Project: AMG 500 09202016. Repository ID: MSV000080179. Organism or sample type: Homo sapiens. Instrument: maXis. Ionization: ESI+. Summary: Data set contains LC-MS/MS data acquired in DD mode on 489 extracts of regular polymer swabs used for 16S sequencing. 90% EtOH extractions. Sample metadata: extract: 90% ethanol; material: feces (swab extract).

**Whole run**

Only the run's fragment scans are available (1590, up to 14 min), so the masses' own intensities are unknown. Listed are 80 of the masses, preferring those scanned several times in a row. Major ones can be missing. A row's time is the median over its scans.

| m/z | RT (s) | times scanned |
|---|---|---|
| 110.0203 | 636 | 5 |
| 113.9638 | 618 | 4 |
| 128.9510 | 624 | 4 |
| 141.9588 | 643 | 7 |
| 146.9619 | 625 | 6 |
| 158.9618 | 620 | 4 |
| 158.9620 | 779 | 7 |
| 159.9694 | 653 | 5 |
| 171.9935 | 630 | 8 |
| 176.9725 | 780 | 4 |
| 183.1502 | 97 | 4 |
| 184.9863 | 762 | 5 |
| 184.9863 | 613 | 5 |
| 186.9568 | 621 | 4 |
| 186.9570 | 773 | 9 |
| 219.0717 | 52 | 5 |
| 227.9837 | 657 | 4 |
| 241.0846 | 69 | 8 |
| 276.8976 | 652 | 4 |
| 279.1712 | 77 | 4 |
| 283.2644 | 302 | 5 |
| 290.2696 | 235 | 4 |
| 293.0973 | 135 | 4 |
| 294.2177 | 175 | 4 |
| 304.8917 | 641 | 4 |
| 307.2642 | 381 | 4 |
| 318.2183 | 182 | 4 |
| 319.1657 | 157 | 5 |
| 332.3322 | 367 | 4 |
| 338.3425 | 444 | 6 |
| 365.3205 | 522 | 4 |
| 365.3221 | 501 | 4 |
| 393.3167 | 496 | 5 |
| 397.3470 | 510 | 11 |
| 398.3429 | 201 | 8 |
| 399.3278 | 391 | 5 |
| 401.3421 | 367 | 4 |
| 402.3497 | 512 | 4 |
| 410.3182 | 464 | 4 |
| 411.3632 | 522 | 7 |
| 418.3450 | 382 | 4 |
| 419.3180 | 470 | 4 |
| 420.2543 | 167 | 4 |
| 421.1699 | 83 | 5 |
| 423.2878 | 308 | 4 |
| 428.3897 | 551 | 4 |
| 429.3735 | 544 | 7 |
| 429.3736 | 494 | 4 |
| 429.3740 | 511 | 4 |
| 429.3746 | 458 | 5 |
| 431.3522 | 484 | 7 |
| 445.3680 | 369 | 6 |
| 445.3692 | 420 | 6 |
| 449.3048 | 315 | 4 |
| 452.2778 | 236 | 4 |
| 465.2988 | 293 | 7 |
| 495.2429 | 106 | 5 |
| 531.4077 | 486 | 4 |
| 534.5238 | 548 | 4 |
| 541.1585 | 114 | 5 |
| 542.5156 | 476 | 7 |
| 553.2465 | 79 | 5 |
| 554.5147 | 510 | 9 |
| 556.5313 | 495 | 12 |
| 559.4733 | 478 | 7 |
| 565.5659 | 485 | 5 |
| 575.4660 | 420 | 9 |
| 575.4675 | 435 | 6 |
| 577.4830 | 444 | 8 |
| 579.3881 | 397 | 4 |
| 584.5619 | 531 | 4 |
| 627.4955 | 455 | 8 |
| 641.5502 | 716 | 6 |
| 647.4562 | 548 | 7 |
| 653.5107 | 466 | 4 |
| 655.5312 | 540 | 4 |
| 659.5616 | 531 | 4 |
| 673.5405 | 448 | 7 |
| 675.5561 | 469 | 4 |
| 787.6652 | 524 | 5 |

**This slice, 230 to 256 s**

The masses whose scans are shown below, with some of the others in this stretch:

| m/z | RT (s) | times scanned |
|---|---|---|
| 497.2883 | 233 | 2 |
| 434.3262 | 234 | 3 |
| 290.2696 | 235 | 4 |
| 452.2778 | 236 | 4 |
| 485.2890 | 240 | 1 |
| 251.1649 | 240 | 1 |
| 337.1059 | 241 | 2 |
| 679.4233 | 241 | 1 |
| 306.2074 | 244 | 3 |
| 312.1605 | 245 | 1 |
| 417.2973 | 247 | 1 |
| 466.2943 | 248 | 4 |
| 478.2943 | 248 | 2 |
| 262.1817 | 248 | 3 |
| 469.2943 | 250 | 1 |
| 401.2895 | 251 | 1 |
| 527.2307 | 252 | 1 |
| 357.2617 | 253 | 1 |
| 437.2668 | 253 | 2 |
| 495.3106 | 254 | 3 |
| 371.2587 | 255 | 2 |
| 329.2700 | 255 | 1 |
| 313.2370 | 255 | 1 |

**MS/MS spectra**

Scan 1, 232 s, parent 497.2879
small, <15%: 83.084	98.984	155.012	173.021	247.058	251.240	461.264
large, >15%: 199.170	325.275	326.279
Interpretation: Likely formula C23H45O9P ([M+H]+, ion C23H46O9P+). (p = 0.97). Class: Glycerophospholipids.
Peak assignments: 325.275 C20H37O3+ (loss of C3H9O6P) | 199.170 C12H23O2+ | 98.984 H4O4P+

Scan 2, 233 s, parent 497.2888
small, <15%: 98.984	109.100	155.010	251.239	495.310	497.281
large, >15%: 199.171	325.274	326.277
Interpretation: Likely formula C23H45O9P ([M+H]+, ion C23H46O9P+). (p = 0.94). Class: Glycerophospholipids.
Peak assignments: 325.274 C20H37O3+ (loss of C3H9O6P) | 251.239 C17H31O+ | 199.171 C12H23O2+ | 155.010 C3H8O5P+ | 98.984 H4O4P+

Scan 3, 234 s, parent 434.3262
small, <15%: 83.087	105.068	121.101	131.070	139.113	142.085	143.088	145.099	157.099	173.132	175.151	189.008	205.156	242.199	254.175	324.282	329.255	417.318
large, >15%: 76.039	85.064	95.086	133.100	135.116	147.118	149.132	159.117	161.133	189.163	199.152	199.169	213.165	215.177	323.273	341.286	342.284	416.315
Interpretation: The ion is C26H44NO4+. (p = 1.00). Class: Steroids and steroid derivatives.
Peak assignments: 416.315 C26H42NO3+ (loss of H2O) | 341.286 C24H37O+ (loss of C2H7NO3) | 324.282 C24H36+• | 323.273 C24H35+ | 254.175 C14H24NO3+ (loss of C12H20O) | 213.165 C16H21+ | 173.132 C13H17+ | 161.133 C12H17+ | 159.117 C12H15+ | 149.132 C11H17+ | 147.118 C11H15+ | 139.113 C9H15O+ | 131.070 C6H11O3+ | 121.101 C9H13+ | 95.086 C7H11+ | 85.064 C5H9O+ | 76.039 C2H6NO2+

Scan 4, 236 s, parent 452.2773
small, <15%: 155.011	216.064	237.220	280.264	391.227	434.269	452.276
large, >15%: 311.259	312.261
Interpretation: [M+H]+ of LPE 16:1, C21H42NO7P (rule-based lipid annotation).
Peak assignments: 452.276 C21H43NO7P+ precursor | 434.269 C21H41NO6P+ (loss of H2O) | 391.227 C19H36O6P+ (loss of C2H7NO) | 311.259 C19H35O3+ (loss of C2H8NO4P) | 280.264 C18H34NO+ (loss of C3H9O6P) | 216.064 C5H15NO6P+ | 155.011 C3H8O5P+

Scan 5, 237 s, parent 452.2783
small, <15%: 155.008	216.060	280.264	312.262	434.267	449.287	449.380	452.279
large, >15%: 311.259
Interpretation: LPE 16:1, C21H42NO7P, [M+H]+; lysophosphatidylethanolamine by its class-specific fragments. Double-bond position and branching are not determined.
Peak assignments: 452.279 C21H43NO7P+ precursor | 434.267 C21H41NO6P+ (loss of H2O) | 311.259 C19H35O3+ (loss of C2H8NO4P) | 280.264 C18H34NO+ (loss of C3H9O6P)

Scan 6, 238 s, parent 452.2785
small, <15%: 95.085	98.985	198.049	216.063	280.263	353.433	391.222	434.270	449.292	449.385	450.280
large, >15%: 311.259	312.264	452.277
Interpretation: [M+H]+ of LPE 16:1, C21H42NO7P (rule-based lipid annotation).
Peak assignments: 452.277 C21H43NO7P+ precursor | 434.270 C21H41NO6P+ (loss of H2O) | 311.259 C19H35O3+ (loss of C2H8NO4P) | 280.263 C18H34NO+ (loss of C3H9O6P) | 216.063 C5H15NO6P+ | 98.985 H4O4P+

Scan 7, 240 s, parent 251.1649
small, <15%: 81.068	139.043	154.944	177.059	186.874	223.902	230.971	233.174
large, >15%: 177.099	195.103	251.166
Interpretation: Tentative composition C15H23O3+.

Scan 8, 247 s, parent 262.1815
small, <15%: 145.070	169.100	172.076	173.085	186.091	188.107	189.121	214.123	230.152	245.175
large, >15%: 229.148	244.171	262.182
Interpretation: Likely formula C16H23NO2 ([M+H]+, ion C16H24NO2+). (p = 0.92).
Peak assignments: 262.182 C16H24NO2+ precursor | 244.171 C16H22NO+ (loss of H2O) | 229.148 C15H19NO+• | 214.123 C14H16NO+ | 188.107 C12H14NO+ (loss of C4H10O) | 173.085 C11H11NO+•

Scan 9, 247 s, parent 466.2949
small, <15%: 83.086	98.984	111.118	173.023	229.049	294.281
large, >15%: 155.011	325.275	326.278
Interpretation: Lipid: LPE 17:1 (C22H44NO7P, [M+H]+).
Peak assignments: 325.275 C20H37O3+ (loss of C2H8NO4P) | 294.281 C19H36NO+ (loss of C3H9O6P) | 229.049 C6H14O7P+ | 155.011 C3H8O5P+ | 98.984 H4O4P+ | 83.086 C6H11+

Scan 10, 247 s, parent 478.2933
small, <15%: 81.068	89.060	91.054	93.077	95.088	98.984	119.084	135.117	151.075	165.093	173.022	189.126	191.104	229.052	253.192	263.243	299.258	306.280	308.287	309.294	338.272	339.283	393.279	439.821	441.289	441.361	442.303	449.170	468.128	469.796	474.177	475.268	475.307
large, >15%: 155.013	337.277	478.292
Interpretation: lysophosphatidylethanolamine; LPE 18:2; C23H44NO7P; [M+H]+.
Peak assignments: 478.292 C23H45NO7P+ precursor | 393.279 C20H42O5P+ (loss of C3H3NO2) | 306.280 C20H36NO+ (loss of C3H9O6P) | 299.258 C18H35O3+ (loss of C5H10NO4P) | 173.022 C3H10O6P+ | 98.984 H4O4P+ | 89.060 C4H9O2+

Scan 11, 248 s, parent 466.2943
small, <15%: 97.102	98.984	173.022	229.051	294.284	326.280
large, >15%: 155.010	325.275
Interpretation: [M+H]+ of LPE 17:1, C22H44NO7P (rule-based lipid annotation). The chain is known only by its carbons and double bonds.
Peak assignments: 325.275 C20H37O3+ (loss of C2H8NO4P) | 155.010 C3H8O5P+ | 98.984 H4O4P+

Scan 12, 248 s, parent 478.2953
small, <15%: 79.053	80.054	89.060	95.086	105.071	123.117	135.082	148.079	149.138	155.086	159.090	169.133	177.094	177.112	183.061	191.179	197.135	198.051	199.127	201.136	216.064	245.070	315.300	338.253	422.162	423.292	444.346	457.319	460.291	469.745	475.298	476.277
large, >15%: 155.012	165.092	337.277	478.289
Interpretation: Fragments are those of a lysophosphatidylethanolamine. Mass fits LPE 18:2, C23H44NO7P, as [M+H]+.
Peak assignments: 478.289 C23H45NO7P+ precursor | 337.277 C21H37O3+ (loss of C2H8NO4P) | 216.064 C5H15NO6P+ | 191.179 C14H23+ | 177.112 C8H17O4+ | 165.092 C10H13O2+ | 155.086 C12H11+ | 155.012 C3H8O5P+ | 123.117 C9H15+ | 105.071 C8H9+ | 95.086 C7H11+ | 89.060 C4H9O2+

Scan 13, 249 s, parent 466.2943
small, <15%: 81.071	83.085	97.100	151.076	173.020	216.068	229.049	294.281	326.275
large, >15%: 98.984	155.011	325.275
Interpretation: Fragments are those of a lysophosphatidylethanolamine. Mass fits LPE 17:1, C22H44NO7P, as [M+H]+.
Peak assignments: 325.275 C20H37O3+ (loss of C2H8NO4P) | 155.011 C3H8O5P+ | 151.076 C9H11O2+ | 98.984 H4O4P+ | 83.085 C6H11+ | 81.071 C6H9+

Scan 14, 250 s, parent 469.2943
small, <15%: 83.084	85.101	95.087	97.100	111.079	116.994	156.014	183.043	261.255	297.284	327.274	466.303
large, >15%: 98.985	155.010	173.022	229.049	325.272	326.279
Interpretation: Likely the lipid LPG O-16:1 (C22H45O8P, [M+H]+). A better scan would help confirm this. (p = 0.79).
Peak assignments: 183.043 C5H12O5P+ | 173.022 C3H10O6P+ | 155.010 C3H8O5P+ | 98.985 H4O4P+

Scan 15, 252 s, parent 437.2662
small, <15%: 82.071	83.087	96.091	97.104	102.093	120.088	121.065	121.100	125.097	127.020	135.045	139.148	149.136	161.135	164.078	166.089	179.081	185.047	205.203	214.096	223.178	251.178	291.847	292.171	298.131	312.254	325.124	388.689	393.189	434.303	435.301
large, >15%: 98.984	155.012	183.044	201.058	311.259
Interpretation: Tentatively the lipid LPA 18:1 (C21H41O7P, [M+H]+). (p = 0.58).
Peak assignments: 311.259 C19H35O3+ (loss of C2H7O4P) | 251.178 C12H28O3P+ (loss of C9H14O4) | 155.012 C3H8O5P+ | 139.148 C10H19+ | 135.045 C8H7O2+ | 125.097 C8H13O+ | 121.065 C8H9O+ | 98.984 H4O4P+

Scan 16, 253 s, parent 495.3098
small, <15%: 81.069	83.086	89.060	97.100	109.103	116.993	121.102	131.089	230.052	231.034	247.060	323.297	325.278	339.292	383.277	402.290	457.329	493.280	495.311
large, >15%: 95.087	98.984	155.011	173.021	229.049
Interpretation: Likely formula C24H47O8P ([M+H]+, ion C24H48O8P+). (p = 0.95). Class: Glycerophospholipids.
Peak assignments: 495.311 C24H48O8P+ precursor | 173.021 C3H10O6P+ | 155.011 C3H8O5P+ | 121.102 C9H13+ | 98.984 H4O4P+ | 95.087 C7H11+ | 83.086 C6H11+

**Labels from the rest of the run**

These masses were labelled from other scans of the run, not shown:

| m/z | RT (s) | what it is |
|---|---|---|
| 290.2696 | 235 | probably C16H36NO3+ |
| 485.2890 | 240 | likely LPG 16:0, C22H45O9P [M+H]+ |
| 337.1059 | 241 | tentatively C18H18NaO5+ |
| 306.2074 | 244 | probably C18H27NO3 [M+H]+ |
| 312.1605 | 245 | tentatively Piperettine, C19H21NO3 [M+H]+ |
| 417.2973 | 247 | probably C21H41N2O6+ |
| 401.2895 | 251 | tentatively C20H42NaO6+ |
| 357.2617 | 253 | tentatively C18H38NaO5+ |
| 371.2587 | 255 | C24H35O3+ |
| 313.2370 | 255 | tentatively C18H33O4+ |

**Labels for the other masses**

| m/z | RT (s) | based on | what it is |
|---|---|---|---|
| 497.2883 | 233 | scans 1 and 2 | probably C23H45O9P [M+H]+ |
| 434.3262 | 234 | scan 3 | C26H44NO4+ |
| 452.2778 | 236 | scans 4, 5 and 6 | LPE 16:1, C21H42NO7P [M+H]+ |
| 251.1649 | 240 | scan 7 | tentatively C15H23O3+ |
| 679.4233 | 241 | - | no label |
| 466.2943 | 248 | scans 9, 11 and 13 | LPE 17:1, C22H44NO7P [M+H]+ |
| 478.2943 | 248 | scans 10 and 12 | LPE 18:2, C23H44NO7P [M+H]+ |
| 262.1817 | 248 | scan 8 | probably C16H23NO2 [M+H]+ |
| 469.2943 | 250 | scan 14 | likely LPG O-16:1, C22H45O8P [M+H]+ |
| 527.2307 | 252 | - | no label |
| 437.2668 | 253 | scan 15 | tentatively LPA 18:1, C21H41O7P [M+H]+ |
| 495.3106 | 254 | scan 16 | probably C24H47O8P [M+H]+ |
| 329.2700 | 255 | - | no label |